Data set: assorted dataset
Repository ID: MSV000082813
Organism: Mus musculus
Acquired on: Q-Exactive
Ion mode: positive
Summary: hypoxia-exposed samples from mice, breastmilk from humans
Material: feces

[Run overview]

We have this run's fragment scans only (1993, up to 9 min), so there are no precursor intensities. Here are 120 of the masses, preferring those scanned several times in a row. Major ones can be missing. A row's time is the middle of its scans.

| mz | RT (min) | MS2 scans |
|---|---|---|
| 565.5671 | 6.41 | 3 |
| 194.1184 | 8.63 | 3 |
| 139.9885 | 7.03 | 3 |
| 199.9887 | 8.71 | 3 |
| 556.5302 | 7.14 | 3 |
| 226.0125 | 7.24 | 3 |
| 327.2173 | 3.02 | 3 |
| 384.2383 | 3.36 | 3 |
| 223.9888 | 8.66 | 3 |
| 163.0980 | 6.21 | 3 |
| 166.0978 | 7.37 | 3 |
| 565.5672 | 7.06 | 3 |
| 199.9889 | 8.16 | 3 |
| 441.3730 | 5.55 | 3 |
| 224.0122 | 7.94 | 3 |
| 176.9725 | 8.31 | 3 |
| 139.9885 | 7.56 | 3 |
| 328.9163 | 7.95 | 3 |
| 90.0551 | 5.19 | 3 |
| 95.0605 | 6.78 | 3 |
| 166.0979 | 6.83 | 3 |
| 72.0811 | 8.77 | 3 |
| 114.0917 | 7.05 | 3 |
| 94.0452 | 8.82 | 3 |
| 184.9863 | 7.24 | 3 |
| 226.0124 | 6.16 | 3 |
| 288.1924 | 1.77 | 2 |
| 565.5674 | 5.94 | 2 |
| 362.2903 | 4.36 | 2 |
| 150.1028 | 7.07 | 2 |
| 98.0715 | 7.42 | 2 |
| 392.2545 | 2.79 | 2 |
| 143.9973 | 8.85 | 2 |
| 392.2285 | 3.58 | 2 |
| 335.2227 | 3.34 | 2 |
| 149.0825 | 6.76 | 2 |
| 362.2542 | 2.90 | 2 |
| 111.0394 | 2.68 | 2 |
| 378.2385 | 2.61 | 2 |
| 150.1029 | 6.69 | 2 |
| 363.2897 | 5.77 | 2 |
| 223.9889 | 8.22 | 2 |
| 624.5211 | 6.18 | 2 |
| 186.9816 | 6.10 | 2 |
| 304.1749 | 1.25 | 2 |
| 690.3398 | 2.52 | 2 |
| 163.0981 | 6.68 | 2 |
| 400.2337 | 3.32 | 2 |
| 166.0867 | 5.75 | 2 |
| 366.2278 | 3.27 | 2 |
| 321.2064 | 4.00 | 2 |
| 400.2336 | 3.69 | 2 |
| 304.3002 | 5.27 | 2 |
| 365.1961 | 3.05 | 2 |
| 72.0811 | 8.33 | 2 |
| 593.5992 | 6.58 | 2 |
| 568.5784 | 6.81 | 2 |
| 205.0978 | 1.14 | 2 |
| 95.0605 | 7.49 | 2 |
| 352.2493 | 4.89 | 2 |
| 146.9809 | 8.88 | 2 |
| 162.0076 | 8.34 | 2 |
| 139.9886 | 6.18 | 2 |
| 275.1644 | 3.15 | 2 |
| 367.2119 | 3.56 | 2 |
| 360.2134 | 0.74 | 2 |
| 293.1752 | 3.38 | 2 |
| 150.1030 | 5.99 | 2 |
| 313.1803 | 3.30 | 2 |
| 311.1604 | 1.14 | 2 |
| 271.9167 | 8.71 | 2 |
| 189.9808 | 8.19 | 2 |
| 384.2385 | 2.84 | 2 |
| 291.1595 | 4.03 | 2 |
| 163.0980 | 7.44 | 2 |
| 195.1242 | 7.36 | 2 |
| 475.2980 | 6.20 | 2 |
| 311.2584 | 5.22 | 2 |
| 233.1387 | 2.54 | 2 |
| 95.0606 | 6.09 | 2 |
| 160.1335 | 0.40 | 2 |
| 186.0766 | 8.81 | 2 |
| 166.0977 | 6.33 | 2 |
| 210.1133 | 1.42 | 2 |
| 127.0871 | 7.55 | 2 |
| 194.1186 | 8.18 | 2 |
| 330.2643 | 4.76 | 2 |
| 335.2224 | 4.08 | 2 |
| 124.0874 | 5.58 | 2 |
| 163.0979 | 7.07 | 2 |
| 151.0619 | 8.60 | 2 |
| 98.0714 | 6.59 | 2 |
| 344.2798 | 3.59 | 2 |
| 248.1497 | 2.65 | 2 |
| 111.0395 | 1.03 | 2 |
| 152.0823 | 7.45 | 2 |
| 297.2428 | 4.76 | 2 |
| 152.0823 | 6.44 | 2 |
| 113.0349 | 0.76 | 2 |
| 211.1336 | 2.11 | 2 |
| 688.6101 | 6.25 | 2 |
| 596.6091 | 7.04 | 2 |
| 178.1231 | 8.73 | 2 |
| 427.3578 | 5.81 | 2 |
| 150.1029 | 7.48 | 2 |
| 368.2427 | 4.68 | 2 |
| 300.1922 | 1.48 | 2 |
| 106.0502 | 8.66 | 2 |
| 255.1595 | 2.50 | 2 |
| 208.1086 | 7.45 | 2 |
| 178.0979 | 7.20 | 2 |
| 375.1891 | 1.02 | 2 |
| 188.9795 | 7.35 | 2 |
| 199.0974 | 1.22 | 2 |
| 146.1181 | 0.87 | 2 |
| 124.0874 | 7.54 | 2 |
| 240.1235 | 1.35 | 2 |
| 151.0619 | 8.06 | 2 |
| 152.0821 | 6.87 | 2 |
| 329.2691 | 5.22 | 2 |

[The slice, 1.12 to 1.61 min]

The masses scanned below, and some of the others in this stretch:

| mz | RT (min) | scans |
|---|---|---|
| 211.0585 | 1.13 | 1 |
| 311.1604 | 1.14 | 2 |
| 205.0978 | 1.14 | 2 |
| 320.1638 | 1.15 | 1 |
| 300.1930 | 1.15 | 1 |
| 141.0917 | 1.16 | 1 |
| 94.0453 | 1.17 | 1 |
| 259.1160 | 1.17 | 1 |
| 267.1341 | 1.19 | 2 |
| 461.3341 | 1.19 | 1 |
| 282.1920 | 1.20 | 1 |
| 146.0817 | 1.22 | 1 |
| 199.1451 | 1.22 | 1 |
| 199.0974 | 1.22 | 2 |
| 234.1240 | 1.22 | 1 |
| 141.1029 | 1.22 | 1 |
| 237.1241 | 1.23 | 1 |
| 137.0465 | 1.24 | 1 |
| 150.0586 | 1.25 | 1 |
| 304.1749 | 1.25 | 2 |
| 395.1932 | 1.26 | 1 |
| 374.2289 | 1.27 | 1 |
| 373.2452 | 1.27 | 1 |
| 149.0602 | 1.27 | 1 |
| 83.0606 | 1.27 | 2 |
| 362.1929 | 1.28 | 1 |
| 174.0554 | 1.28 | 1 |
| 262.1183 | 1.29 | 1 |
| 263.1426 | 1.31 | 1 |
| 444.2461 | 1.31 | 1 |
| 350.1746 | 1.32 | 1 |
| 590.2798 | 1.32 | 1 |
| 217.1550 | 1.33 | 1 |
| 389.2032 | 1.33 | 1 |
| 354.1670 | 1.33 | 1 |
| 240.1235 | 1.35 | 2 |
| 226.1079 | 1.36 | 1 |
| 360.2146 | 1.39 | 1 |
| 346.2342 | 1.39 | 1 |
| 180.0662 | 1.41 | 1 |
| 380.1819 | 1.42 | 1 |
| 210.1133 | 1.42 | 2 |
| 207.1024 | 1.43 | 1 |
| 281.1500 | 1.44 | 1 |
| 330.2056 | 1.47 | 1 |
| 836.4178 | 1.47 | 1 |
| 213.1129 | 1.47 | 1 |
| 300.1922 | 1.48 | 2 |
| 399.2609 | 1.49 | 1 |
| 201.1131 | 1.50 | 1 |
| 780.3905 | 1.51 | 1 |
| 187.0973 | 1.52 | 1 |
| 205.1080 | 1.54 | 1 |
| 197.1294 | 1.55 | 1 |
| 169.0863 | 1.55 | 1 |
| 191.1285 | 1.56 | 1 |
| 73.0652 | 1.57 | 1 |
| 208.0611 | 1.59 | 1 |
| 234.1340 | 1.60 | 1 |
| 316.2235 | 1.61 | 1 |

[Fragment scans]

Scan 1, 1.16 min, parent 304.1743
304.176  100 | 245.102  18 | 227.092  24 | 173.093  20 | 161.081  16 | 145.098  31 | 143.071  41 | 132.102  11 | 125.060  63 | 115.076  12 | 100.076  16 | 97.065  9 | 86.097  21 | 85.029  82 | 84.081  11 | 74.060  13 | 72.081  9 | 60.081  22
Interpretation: A weak lead: CAR 7:1;O2, C14H25NO6, [M+H]+.
Peaks: 60.081 C3H10N+; 72.081 C4H10N+; 74.060 C3H8NO+; 84.081 C5H10N+; 85.029 C4H5O2+; 86.097 C5H12N+; 97.065 C6H9O+; 100.076 C5H10NO+; 115.076 C6H11O2+ (loss of C8H15NO4); 125.060 C7H9O2+ (loss of C7H17NO4); 132.102 C6H14NO2+ (loss of C8H12O4); 143.071 C7H11O3+ (loss of C7H15NO3); 161.081 C7H13O4+ (loss of C7H13NO2); 227.092 C11H15O5+; 245.102 C11H17O6+ (loss of C3H9N); 304.176 C14H26NO6+ precursor

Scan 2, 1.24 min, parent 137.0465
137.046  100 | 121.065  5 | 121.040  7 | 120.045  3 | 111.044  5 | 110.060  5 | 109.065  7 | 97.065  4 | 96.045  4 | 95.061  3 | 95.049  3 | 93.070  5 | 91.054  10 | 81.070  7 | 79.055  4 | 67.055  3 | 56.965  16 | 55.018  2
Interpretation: Best ion formula, uncertain: C5H5N4O+.

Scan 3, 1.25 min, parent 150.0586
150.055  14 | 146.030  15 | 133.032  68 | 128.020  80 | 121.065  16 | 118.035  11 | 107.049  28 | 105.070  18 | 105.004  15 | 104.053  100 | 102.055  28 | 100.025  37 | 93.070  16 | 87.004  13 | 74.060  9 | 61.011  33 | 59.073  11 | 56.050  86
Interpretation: [M+H]+ of C5H11NO2S: Methionine, CSCCC(N)C(=O)O.
Peaks: 56.050 C3H6N+ (loss of C2H6O2S); 61.011 C2H5S+ (loss of C3H7NO2); 74.060 C3H8NO+ (loss of C2H4OS); 102.055 C4H8NO2+ (loss of CH4S); 104.053 C4H10NS+ (loss of CH2O2); 133.032 C5H9O2S+ (loss of NH3)
Ranked candidates for C5H11NO2S [M+H]+: Methionine, CSCCC(N)C(=O)O, p=94%; not listed, p=6%

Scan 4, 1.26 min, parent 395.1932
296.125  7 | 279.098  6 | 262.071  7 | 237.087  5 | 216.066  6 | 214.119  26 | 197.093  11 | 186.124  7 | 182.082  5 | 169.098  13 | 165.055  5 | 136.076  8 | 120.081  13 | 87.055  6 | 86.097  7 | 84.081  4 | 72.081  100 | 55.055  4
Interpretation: [M+H]+ of C18H26N4O6; a weak lead is Val-Asn-Tyr, CC(C)C(N)C(=O)NC(CC(N)=O)C(=O)NC(Cc1ccc(O)cc1)C(=O)O or something close to it.
Peaks: 55.055 C4H7+; 72.081 C4H10N+; 84.081 C5H10N+; 86.097 C5H12N+; 87.055 C3H7N2O+; 120.081 C8H10N+; 136.076 C8H10NO+; 165.055 C9H9O3+; 169.098 C8H13N2O2+; 182.082 C9H12NO3+; 186.124 C8H16N3O2+; 197.093 C9H13N2O3+ (loss of C9H14N2O3); 214.119 C9H16N3O3+ (loss of C9H11NO3); 216.066 C12H10NO3+ (loss of C6H17N3O3); 237.087 C11H13N2O4+ (loss of C7H14N2O2); 262.071 C13H12NO5+ (loss of C5H15N3O); 279.098 C13H15N2O5+ (loss of C5H12N2O); 296.125 C13H18N3O5+ (loss of C5H9NO)
Ranked candidates for C18H26N4O6 [M+H]+: Val-Asn-Tyr, CC(C)C(N)C(=O)NC(CC(N)=O)C(=O)NC(Cc1ccc(O)cc1)C(=O)O, p=32%; not listed, p=68%

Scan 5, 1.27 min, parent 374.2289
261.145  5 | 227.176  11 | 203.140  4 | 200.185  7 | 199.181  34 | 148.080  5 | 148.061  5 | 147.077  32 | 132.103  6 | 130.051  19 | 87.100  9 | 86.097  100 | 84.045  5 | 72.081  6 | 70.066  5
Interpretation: Likely formula C17H31N3O6 ([M+H]+, ion C17H32N3O6+).
Peaks: 70.066 C4H8N+; 72.081 C4H10N+; 84.045 C4H6NO+; 86.097 C5H12N+; 130.051 C5H8NO3+; 132.103 C6H14NO2+; 147.077 C5H11N2O3+; 148.061 C5H10NO4+; 199.181 C11H23N2O+ (loss of C6H9NO5); 203.140 C9H19N2O3+ (loss of C8H13NO3); 227.176 C12H23N2O2+ (loss of C5H9NO4); 261.145 C11H21N2O5+ (loss of C6H11NO)
Ranked candidates for C17H31N3O6 [M+H]+: Leu-Leu-Glu, CC(C)CC(N)C(=O)NC(CC(C)C)C(=O)NC(CCC(=O)O)C(=O)O, p=11%; Ile-Leu-Glu, CCC(C)C(N)C(=O)NC(CC(C)C)C(=O)NC(CCC(=O)O)C(=O)O, p=6%; Ile-Ile-Glu, CCC(C)C(N)C(=O)NC(C(=O)NC(CCC(=O)O)C(=O)O)C(C)CC, p=4%; not listed, p=79%

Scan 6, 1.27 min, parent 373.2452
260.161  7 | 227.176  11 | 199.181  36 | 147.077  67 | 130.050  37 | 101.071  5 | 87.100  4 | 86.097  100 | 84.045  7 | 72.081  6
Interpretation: [M+H]+ of C17H32N4O5; a weak lead is Ile-Ile-Gln, CCC(C)C(N)C(=O)NC(C(=O)NC(CCC(N)=O)C(=O)O)C(C)CC or something close to it. Likely class: Polypeptides.
Peaks: 72.081 C4H10N+; 84.045 C4H6NO+; 86.097 C5H12N+; 101.071 C4H9N2O+; 130.050 C5H8NO3+; 147.077 C5H11N2O3+; 199.181 C11H23N2O+ (loss of C6H10N2O4); 227.176 C12H23N2O2+ (loss of C5H10N2O3); 260.161 C11H22N3O4+ (loss of C6H11NO)
Ranked candidates for C17H32N4O5 [M+H]+: Ile-Ile-Gln, CCC(C)C(N)C(=O)NC(C(=O)NC(CCC(N)=O)C(=O)O)C(C)CC, p=12%; Ile-Leu-Gln, CCC(C)C(N)C(=O)NC(CC(C)C)C(=O)NC(CCC(N)=O)C(=O)O, p=4%; Leu-Leu-Gln, CC(C)CC(N)C(=O)NC(CC(C)C)C(=O)NC(CCC(N)=O)C(=O)O, p=3%; not listed, p=81%

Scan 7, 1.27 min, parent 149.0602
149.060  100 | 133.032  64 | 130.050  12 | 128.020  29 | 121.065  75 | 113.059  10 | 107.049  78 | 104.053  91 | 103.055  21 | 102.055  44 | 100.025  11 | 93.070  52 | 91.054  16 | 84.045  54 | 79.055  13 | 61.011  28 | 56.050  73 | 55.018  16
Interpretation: Best ion formula, uncertain: C9H9O2+. May be an in-source fragment. Some main peaks are unassigned, so the spectrum may be mixed.

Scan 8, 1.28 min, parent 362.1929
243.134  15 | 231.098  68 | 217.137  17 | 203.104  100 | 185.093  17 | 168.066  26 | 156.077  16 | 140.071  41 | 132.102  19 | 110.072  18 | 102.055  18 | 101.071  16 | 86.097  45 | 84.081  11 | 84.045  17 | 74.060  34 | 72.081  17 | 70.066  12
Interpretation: Likely formula C15H27N3O7 ([M+H]+, ion C15H28N3O7+). Likely class: Polypeptides.
Peaks: 70.066 C4H8N+; 72.081 C4H10N+; 74.060 C3H8NO+; 84.045 C4H6NO+; 84.081 C5H10N+; 86.097 C5H12N+; 101.071 C4H9N2O+; 102.055 C4H8NO2+; 110.072 C5H8N3+; 132.102 C6H14NO2+; 140.071 C7H10NO2+; 156.077 C6H10N3O2+; 168.066 C8H10NO3+ (loss of C7H18N2O4); 185.093 C8H13N2O3+ (loss of C7H15NO4); 203.104 C8H15N2O4+ (loss of C7H13NO3); 231.098 C9H15N2O5+ (loss of C6H13NO2); 243.134 C11H19N2O4+ (loss of C4H9NO3)
Ranked candidates for C15H27N3O7 [M+H]+: Thr-Glu-Leu, CC(C)CC(NC(=O)C(CCC(=O)O)NC(=O)C(N)C(C)O)C(=O)O, p=25%; Thr-Glu-Ile, CCC(C)C(NC(=O)C(CCC(=O)O)NC(=O)C(N)C(C)O)C(=O)O, p=9%; not listed, p=66%

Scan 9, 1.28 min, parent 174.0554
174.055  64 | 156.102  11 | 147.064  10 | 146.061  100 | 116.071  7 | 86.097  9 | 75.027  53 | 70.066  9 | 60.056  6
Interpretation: Best ion formula, uncertain: C10H8NO2+. A better scan would help confirm this.
Peaks: 146.061 C9H8NO+ (loss of CO); 174.055 C10H8NO2+ precursor
Ranked candidates for C10H7NO2 [M+H]+: 2-quinolinecarboxylic acid, O=C(O)c1ccc2ccccc2n1, p=22%; not listed, p=78%

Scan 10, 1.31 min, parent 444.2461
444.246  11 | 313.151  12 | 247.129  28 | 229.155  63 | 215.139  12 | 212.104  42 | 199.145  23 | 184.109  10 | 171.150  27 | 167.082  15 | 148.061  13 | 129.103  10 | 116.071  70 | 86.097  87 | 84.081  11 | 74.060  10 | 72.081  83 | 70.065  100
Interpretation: Likely formula C19H33N5O7 ([M+H]+, ion C19H34N5O7+).
Peaks: 70.065 C4H8N+; 72.081 C4H10N+; 74.060 C3H8NO+; 84.081 C5H10N+; 86.097 C5H12N+; 116.071 C5H10NO2+; 129.103 C6H13N2O+; 148.061 C5H10NO4+; 167.082 C8H11N2O2+; 171.150 C9H19N2O+; 184.109 C8H14N3O2+; 199.145 C10H19N2O2+; 212.104 C9H14N3O3+; 215.139 C10H19N2O3+; 229.155 C11H21N2O3+; 247.129 C10H19N2O5+ (loss of C9H15N3O2); 313.151 C13H21N4O5+ (loss of C6H13NO2); 444.246 C19H34N5O7+ precursor

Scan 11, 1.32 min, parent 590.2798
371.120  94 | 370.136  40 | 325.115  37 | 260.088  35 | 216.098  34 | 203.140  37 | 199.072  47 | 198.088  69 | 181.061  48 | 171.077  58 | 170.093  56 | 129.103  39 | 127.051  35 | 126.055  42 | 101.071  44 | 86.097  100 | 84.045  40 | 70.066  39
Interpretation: Likely formula C23H39N7O11 ([M+H]+, ion C23H40N7O11+).
Peaks: 70.066 C4H8N+; 84.045 C4H6NO+; 86.097 C5H12N+; 101.071 C4H9N2O+; 126.055 C6H8NO2+; 127.051 C5H7N2O2+; 129.103 C6H13N2O+; 170.093 C7H12N3O2+; 171.077 C7H11N2O3+; 181.061 C8H9N2O3+; 198.088 C8H12N3O3+; 199.072 C8H11N2O4+; 203.140 C9H19N2O3+; 216.098 C8H14N3O4+; 260.088 C9H14N3O6+; 371.120 C14H19N4O8+

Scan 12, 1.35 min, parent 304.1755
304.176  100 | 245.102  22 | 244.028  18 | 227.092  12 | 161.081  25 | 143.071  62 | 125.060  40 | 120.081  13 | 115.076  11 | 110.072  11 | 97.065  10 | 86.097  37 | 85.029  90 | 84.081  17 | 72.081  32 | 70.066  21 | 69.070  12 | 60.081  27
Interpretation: CAR 7:1;O2, C14H25NO6, [M+H]+; acylcarnitine by its class-specific fragments.
Peaks: 60.081 C3H10N+; 69.070 C5H9+; 70.066 C4H8N+; 72.081 C4H10N+; 84.081 C5H10N+; 85.029 C4H5O2+; 86.097 C5H12N+; 97.065 C6H9O+; 115.076 C6H11O2+ (loss of C8H15NO4); 120.081 C8H10N+; 125.060 C7H9O2+ (loss of C7H17NO4); 143.071 C7H11O3+ (loss of C7H15NO3); 161.081 C7H13O4+ (loss of C7H13NO2); 227.092 C11H15O5+; 245.102 C11H17O6+ (loss of C3H9N); 304.176 C14H26NO6+ precursor

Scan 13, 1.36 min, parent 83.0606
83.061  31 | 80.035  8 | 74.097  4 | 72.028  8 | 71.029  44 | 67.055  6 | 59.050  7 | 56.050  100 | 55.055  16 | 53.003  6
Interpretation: Likely formula C4H6N2 ([M+H]+, ion C4H7N2+).
Peaks: 56.050 C3H6N+ (loss of HCN); 83.061 C4H7N2+ precursor
Ranked candidates for C4H6N2 [M+H]+: Fomepizole, Cc1cn[nH]c1, p=32%; 4-methylimidazole, Cc1cnc[nH]1, p=6%; not listed, p=62%

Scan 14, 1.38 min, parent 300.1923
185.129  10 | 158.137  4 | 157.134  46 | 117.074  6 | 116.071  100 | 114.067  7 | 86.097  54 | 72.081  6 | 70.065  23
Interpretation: Likely formula C14H25N3O4 ([M+H]+, ion C14H26N3O4+).
Peaks: 70.065 C4H8N+; 72.081 C4H10N+; 86.097 C5H12N+; 114.067 C4H8N3O+ (loss of C10H18O3); 116.071 C5H10NO2+ (loss of C9H16N2O2); 157.134 C8H17N2O+ (loss of C6H9NO3); 185.129 C9H17N2O2+ (loss of C5H9NO2)
Ranked candidates for C14H25N3O4 [M+H]+: Ala-Ile-Pro, CCC(C)C(NC(=O)C(C)N)C(=O)N1CCCC1C(=O)O, p=34%; Ala-Leu-Pro, CC(C)CC(NC(=O)C(C)N)C(=O)N1CCCC1C(=O)O, p=9%; Leu-Ala-Pro, CC(C)CC(N)C(=O)NC(C)C(=O)N1CCCC1C(=O)O, p=4%; not listed, p=53%

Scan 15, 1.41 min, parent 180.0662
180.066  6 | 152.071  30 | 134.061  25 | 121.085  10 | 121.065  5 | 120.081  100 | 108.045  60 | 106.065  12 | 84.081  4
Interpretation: The ion is C9H10NO3+.
Peaks: 106.065 C7H8N+ (loss of C2H2O3); 108.045 C6H6NO+ (loss of C3H4O2); 121.065 C8H9O+ (loss of CHNO2); 134.061 C8H8NO+ (loss of CH2O2); 152.071 C8H10NO2+ (loss of CO); 180.066 C9H10NO3+ precursor
Ranked candidates: 2-[2-formyl-5-(hydroxymethyl)pyrrol-1-yl]propanoic acid, CC(C(=O)O)n1c(C=O)ccc1CO as [M+H-H2O]+ (in silico), p=12%; CC1C(=O)OCc2ccc(C=O)n21 as [M+H]+, p=8%; not listed, p=80%

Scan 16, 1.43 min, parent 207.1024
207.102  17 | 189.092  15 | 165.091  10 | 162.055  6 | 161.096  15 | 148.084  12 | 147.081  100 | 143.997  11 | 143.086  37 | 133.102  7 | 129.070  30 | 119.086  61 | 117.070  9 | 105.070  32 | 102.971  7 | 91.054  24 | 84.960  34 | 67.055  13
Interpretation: The ion is C12H15O3+.
Peaks: 67.055 C5H7+ (loss of C7H8O3); 91.054 C7H7+ (loss of C5H8O3); 105.070 C8H9+ (loss of C4H6O3); 117.070 C9H9+ (loss of C3H6O3); 119.086 C9H11+ (loss of C3H4O3); 129.070 C10H9+ (loss of C2H6O3); 143.086 C11H11+ (loss of CH2O2 + H2O); 147.081 C10H11O+ (loss of C2H4O2); 161.096 C11H13O+ (loss of CH2O2); 165.091 C10H13O2+ (loss of C2H2O); 189.092 C12H13O2+ (loss of H2O); 207.102 C12H15O3+ precursor
Ranked candidates for C12H14O3 [M+H]+: CC(=O)C=CC=CC=CC1CCC(=O)O1 (in silico), p=6%; 1,5,5a,6,7,8a,9,9a-octahydroazuleno[6,7-b]furan-2,8-dione, O=C1CC2CC3C(=O)CCC3CC=C2O1, p=6%; not listed, p=88%

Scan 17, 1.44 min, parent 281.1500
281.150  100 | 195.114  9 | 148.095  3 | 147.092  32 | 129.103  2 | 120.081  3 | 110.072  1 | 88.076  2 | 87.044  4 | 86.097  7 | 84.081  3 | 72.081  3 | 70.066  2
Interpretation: Best ion formula, uncertain: C14H21N2O4+.
Peaks: 70.066 C4H8N+; 72.081 C4H10N+; 84.081 C5H10N+ (loss of C9H11NO4); 86.097 C5H12N+ (loss of C9H9NO4); 87.044 C4H7O2+ (loss of C10H14N2O2); 88.076 C4H10NO+ (loss of C10H11NO3); 120.081 C8H10N+ (loss of C6H11NO4); 129.103 C6H13N2O+ (loss of C8H8O3); 147.092 C9H11N2+ (loss of C5H10O4); 195.114 C10H15N2O2+ (loss of C4H6O2); 281.150 C14H21N2O4+ precursor

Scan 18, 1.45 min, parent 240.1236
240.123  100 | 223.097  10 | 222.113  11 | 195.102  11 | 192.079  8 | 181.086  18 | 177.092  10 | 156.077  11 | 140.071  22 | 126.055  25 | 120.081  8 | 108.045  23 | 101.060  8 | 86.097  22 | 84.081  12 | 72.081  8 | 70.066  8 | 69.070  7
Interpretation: The ion is C12H18NO4+.
Peaks: 69.070 C5H9+ (loss of C7H9NO4); 70.066 C4H8N+ (loss of C8H10O4); 72.081 C4H10N+ (loss of C8H8O4); 84.081 C5H10N+ (loss of C7H8O4); 86.097 C5H12N+ (loss of C7H6O4); 101.060 C5H9O2+ (loss of C7H9NO2); 108.045 C6H6NO+ (loss of C6H12O3); 120.081 C8H10N+ (loss of C4H8O4); 126.055 C6H8NO2+ (loss of C6H10O2); 140.071 C7H10NO2+ (loss of C5H8O2); 177.092 C11H13O2+ (loss of CH5NO2); 181.086 C10H13O3+ (loss of C2H5NO); 192.079 C11H12O3+•; 195.102 C11H15O3+ (loss of CH3NO); 222.113 C12H16NO3+ (loss of H2O); 223.097 C12H15O4+ (loss of NH3); 240.123 C12H18NO4+ precursor

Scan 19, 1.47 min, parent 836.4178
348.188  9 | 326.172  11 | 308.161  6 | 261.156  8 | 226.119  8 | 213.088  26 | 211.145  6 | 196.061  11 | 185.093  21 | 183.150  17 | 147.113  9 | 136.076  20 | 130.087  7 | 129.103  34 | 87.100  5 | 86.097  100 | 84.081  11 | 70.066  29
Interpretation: Likely formula C37H57N9O13 ([M+H]+, ion C37H58N9O13+). Likely class: Polypeptides.
Peaks: 70.066 C4H8N+; 84.081 C5H10N+; 86.097 C5H12N+; 129.103 C6H13N2O+; 130.087 C6H12NO2+; 136.076 C8H10NO+; 147.113 C6H15N2O2+; 183.150 C10H19N2O+; 185.093 C8H13N2O3+; 211.145 C11H19N2O2+; 213.088 C9H13N2O4+; 226.119 C10H16N3O3+; 261.156 C10H21N4O4+; 308.161 C15H22N3O4+; 326.172 C15H24N3O5+; 348.188 C13H26N5O6+
Ranked candidates for C37H57N9O13 [M+H]+: CCC(C)C(NC(=O)C1CCCN1C(=O)C(N)CC(=O)O)C(=O)NC(Cc1ccc(O)cc1)C(=O)NC(CO)C(=O)NC(CC(N)=O)C(=O)NC(CCCCN)C(=O)O (in silico), p=10%; not listed, p=90%

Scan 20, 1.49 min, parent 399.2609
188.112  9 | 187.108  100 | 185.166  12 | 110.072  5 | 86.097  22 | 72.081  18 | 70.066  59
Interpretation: Likely formula C19H34N4O5 ([M+H]+, ion C19H35N4O5+). Likely class: Polypeptides.
Peaks: 70.066 C4H8N+; 72.081 C4H10N+; 86.097 C5H12N+; 110.072 C5H8N3+; 185.166 C10H21N2O+; 187.108 C8H15N2O3+
Ranked candidates for C19H34N4O5 [M+H]+: CC(C)CC(N)C(=O)NC(C(=O)N1CCCC1C(=O)NC(C)C(=O)O)C(C)C (in silico), p=6%; CCC(C)C(N)C(=O)NC(C(=O)N1CCCC1C(=O)NC(C)C(=O)O)C(C)C (in silico), p=4%; CCC(C)C(NC(=O)C(N)C(C)C)C(=O)N1CCCC1C(=O)NC(C)C(=O)O (in silico), p=4%; not listed, p=86%

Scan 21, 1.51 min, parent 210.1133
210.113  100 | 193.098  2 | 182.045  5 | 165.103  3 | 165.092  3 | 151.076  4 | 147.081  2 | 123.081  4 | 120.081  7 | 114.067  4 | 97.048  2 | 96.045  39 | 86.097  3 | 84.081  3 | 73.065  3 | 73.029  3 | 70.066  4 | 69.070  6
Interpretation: The ion is C11H16NO3+.
Peaks: 69.070 C5H9+ (loss of C6H7NO3); 70.066 C4H8N+ (loss of C7H8O3); 73.029 C3H5O2+ (loss of C8H11NO); 73.065 C4H9O+ (loss of C7H7NO2); 84.081 C5H10N+ (loss of C6H6O3); 86.097 C5H12N+ (loss of C6H4O3); 96.045 C5H6NO+ (loss of C6H10O2); 120.081 C8H10N+ (loss of C3H6O3); 123.081 C8H11O+ (loss of C3H5NO2); 147.081 C10H11O+ (loss of CH5NO2); 151.076 C9H11O2+ (loss of C2H5NO); 165.092 C10H13O2+ (loss of CH3NO); 210.113 C11H16NO3+ precursor

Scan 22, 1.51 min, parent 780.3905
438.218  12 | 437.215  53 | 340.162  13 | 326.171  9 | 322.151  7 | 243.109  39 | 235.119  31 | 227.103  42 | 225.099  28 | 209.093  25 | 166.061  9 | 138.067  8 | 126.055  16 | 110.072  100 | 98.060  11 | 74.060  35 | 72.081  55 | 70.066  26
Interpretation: Best ion formula, uncertain: C34H54N9O12+.
Peaks: 70.066 C4H8N+; 72.081 C4H10N+; 74.060 C3H8NO+; 98.060 C5H8NO+; 110.072 C5H8N3+; 126.055 C6H8NO2+; 138.067 C6H8N3O+; 166.061 C7H8N3O2+; 209.093 C10H13N2O3+; 227.103 C10H15N2O4+; 326.171 C15H24N3O5+
Ranked candidates for C34H53N9O12 [M+H]+: CC(=O)NC(C(=O)NC(C(=O)NC(C(=O)N1CCCC1C(=O)N1CCCC1C(=O)NC(Cc1cnc[nH]1)C(=O)NC(CO)C(=O)O)C(C)C)C(C)O)C(C)O (in silico), p=16%; not listed, p=84%

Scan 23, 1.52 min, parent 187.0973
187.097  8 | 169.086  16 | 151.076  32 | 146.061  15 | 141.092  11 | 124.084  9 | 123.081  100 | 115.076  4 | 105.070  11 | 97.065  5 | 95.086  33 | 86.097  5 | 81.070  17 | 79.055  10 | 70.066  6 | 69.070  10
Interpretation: The ion is C9H15O4+.
Peaks: 69.070 C5H9+ (loss of C4H6O4); 79.055 C6H7+ (loss of C3H8O4); 81.070 C6H9+ (loss of C3H6O4); 95.086 C7H11+ (loss of C2H4O4); 97.065 C6H9O+ (loss of C3H6O3); 105.070 C8H9+; 115.076 C6H11O2+ (loss of C3H4O2); 123.081 C8H11O+ (loss of CH2O2 + H2O); 141.092 C8H13O2+ (loss of CH2O2); 151.076 C9H11O2+ (loss of 2 H2O); 169.086 C9H13O3+ (loss of H2O); 187.097 C9H15O4+ precursor

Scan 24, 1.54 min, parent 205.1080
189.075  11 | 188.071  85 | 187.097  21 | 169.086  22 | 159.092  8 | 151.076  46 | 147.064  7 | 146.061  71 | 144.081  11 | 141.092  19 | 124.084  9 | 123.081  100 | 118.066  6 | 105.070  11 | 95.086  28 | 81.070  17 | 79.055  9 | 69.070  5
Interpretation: Likely formula C9H16O5 ([M+H]+, ion C9H17O5+).
Peaks: 69.070 C5H9+ (loss of C4H8O5); 79.055 C6H7+; 81.070 C6H9+ (loss of C3H8O5); 95.086 C7H11+ (loss of C2H6O5); 105.070 C8H9+; 123.081 C8H11O+; 141.092 C8H13O2+ (loss of CH2O2 + H2O); 151.076 C9H11O2+ (loss of 3 H2O); 169.086 C9H13O3+ (loss of 2 H2O); 187.097 C9H15O4+ (loss of H2O)
Ranked candidates for C9H16O5 [M+H]+: 4-hydroxynonanedioic acid, O=C(O)CCCCC(O)CCC(=O)O, p=15%; 3-hydroxynonanedioic acid, O=C(O)CCCCCC(O)CC(=O)O (in silico), p=8%; 2-hydroxynonanedioic acid, O=C(O)CCCCCCC(O)C(=O)O, p=7%; not listed, p=70%

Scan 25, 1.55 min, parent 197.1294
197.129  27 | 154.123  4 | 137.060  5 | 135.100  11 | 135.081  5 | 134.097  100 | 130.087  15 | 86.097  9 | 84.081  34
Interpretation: [M+H]+ of C10H16N2O2; best candidate, uncertain: alpha-Amino-1H-pyrrole-1-hexanoic acid, NC(CCCCn1cccc1)C(=O)O. Likely class: Carboxylic acids and derivatives.
Peaks: 84.081 C5H10N+ (loss of C5H7NO2); 86.097 C5H12N+ (loss of C5H5NO2); 130.087 C6H12NO2+ (loss of C4H5N); 134.097 C9H12N+ (loss of CH5NO2); 135.081 C9H11O+ (loss of CH6N2O); 137.060 C8H9O2+ (loss of C2H8N2); 154.123 C9H16NO+ (loss of HNCO); 197.129 C10H17N2O2+ precursor
Ranked candidates for C10H16N2O2 [M+H]+: alpha-Amino-1H-pyrrole-1-hexanoic acid, NC(CCCCn1cccc1)C(=O)O, p=59%; Amyclenomycin, NC1C=CC(CCC(N)C(=O)O)C=C1, p=6%; not listed, p=35%

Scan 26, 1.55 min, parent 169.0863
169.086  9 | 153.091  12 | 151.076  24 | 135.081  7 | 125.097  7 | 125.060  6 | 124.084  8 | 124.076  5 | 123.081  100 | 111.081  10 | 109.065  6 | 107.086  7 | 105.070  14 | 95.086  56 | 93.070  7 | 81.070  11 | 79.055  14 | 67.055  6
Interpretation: Elutes with scan 24, and together they fit one molecule, C9H16O5, as [M+H]+ there and [M+H-2H2O]+ here. That would make the ion C9H13O3+.
Peaks: 67.055 C5H7+ (loss of C4H6O3); 79.055 C6H7+ (loss of C3H6O3); 81.070 C6H9+ (loss of C3H4O3); 93.070 C7H9+ (loss of C2H4O3); 95.086 C7H11+ (loss of C2H2O3); 105.070 C8H9+ (loss of CH2O2 + H2O); 107.086 C8H11+ (loss of CH2O3); 109.065 C7H9O+ (loss of C2H4O2); 111.081 C7H11O+ (loss of C2H2O2); 123.081 C8H11O+ (loss of CH2O2); 125.060 C7H9O2+ (loss of C2H4O); 125.097 C8H13O+ (loss of CO2); 151.076 C9H11O2+ (loss of H2O); 169.086 C9H13O3+ precursor

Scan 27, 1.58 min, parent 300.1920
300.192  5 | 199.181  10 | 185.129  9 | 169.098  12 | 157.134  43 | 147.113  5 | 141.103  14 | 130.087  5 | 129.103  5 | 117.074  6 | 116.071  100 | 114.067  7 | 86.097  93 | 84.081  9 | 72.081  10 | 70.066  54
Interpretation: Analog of Leucylproline (CC(C)CC(N)C(=O)N1CCCC1C(=O)O); mass difference +71.0371, +C3H5NO. (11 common, 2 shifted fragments) Formula C14H25N3O4, [M+H]+. The scaffold is a hypothesis.
Peaks: 70.066 C4H8N+; 72.081 C4H10N+; 84.081 C5H10N+; 86.097 C5H12N+; 116.071 C5H10NO2+ (loss of C9H16N2O2); 129.103 C6H13N2O+ (loss of C8H13NO3); 130.087 C6H12NO2+ (loss of C8H14N2O2); 141.103 C7H13N2O+ (loss of C7H13NO3); 147.113 C6H15N2O2+ (loss of C8H11NO2); 157.134 C8H17N2O+ (loss of C6H9NO3); 300.192 C14H26N3O4+ precursor

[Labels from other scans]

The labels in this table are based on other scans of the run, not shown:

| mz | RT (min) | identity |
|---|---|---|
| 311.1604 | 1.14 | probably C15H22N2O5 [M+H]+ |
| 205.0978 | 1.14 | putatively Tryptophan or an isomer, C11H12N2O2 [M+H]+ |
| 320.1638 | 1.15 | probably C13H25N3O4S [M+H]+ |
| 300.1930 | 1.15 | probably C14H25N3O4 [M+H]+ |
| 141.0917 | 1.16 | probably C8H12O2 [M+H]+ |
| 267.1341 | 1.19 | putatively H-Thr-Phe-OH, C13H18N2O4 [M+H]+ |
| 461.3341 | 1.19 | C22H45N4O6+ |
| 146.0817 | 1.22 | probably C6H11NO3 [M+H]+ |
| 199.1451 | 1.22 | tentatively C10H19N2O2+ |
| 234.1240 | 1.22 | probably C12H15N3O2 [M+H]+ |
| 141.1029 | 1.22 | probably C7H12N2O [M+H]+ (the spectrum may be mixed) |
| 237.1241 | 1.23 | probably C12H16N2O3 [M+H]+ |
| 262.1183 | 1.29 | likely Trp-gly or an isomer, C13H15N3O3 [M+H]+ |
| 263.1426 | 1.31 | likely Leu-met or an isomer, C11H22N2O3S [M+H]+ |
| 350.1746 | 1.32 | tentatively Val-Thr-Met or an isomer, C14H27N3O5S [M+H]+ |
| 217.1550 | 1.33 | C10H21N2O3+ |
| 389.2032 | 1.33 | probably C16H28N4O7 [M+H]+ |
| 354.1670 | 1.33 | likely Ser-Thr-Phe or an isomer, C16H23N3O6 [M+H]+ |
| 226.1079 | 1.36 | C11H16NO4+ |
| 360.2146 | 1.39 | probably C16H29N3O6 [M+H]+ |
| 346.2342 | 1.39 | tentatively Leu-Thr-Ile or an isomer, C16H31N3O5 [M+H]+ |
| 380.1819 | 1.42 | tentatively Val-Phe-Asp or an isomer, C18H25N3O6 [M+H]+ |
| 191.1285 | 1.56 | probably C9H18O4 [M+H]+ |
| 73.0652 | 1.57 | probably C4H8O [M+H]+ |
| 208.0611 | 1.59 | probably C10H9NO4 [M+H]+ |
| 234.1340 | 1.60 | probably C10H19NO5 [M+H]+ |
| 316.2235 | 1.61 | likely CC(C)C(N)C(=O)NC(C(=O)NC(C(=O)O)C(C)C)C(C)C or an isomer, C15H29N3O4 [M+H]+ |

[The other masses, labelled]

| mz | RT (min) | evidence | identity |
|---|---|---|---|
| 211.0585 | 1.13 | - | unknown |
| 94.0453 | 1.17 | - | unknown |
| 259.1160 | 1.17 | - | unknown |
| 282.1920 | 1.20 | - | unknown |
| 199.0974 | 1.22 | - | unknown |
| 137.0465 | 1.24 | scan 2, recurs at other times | tentatively C5H5N4O+ (perhaps background, or a peak's tail) |
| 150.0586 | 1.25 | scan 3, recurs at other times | Methionine, C5H11NO2S [M+H]+ (perhaps background, or a peak's tail) |
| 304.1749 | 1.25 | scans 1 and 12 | CAR 7:1;O2, C14H25NO6 [M+H]+ |
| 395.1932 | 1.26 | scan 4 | tentatively Val-Asn-Tyr or an isomer, C18H26N4O6 [M+H]+ |
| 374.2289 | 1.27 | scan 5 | probably C17H31N3O6 [M+H]+ |
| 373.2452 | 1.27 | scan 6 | tentatively Ile-Ile-Gln or an isomer, C17H32N4O5 [M+H]+ |
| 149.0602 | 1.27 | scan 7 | tentatively C9H9O2+ (the spectrum may be mixed) |
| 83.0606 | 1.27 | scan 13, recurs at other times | probably C4H6N2 [M+H]+ (perhaps background, or a peak's tail) |
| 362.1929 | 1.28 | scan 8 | probably C15H27N3O7 [M+H]+ |
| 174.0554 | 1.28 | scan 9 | tentatively C10H8NO2+ |
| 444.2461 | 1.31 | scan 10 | probably C19H33N5O7 [M+H]+ |
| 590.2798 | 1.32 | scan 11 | probably C23H39N7O11 [M+H]+ |
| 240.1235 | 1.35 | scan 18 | C12H18NO4+ |
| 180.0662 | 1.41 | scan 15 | C9H10NO3+ |
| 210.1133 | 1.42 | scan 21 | C11H16NO3+ |
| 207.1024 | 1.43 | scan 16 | C12H15O3+ |
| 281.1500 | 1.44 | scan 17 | tentatively C14H21N2O4+ |
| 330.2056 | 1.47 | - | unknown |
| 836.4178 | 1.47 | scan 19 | probably C37H57N9O13 [M+H]+ |
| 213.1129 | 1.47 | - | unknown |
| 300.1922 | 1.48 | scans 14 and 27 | probably C14H25N3O4 [M+H]+ |
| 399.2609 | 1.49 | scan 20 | probably C19H34N4O5 [M+H]+ |
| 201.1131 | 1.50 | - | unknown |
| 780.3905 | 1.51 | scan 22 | tentatively C34H54N9O12+ |
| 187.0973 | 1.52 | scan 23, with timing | probably [M+H-H2O]+ of the molecule that gives 205.1080 (C9H16O5) |
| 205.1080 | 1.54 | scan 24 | probably C9H16O5 [M+H]+ |
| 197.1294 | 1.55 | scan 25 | tentatively alpha-Amino-1H-pyrrole-1-hexanoic acid, C10H16N2O2 [M+H]+ |
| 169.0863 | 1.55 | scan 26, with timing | probably [M+H-2H2O]+ of the molecule that gives 205.1080 (C9H16O5) |

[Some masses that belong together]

- At 1.54 min, 3 masses probably come from one molecule, C9H16O5: 205.1080 [M+H]+, 187.0973 [M+H-H2O]+ and 169.0863 [M+H-2H2O]+.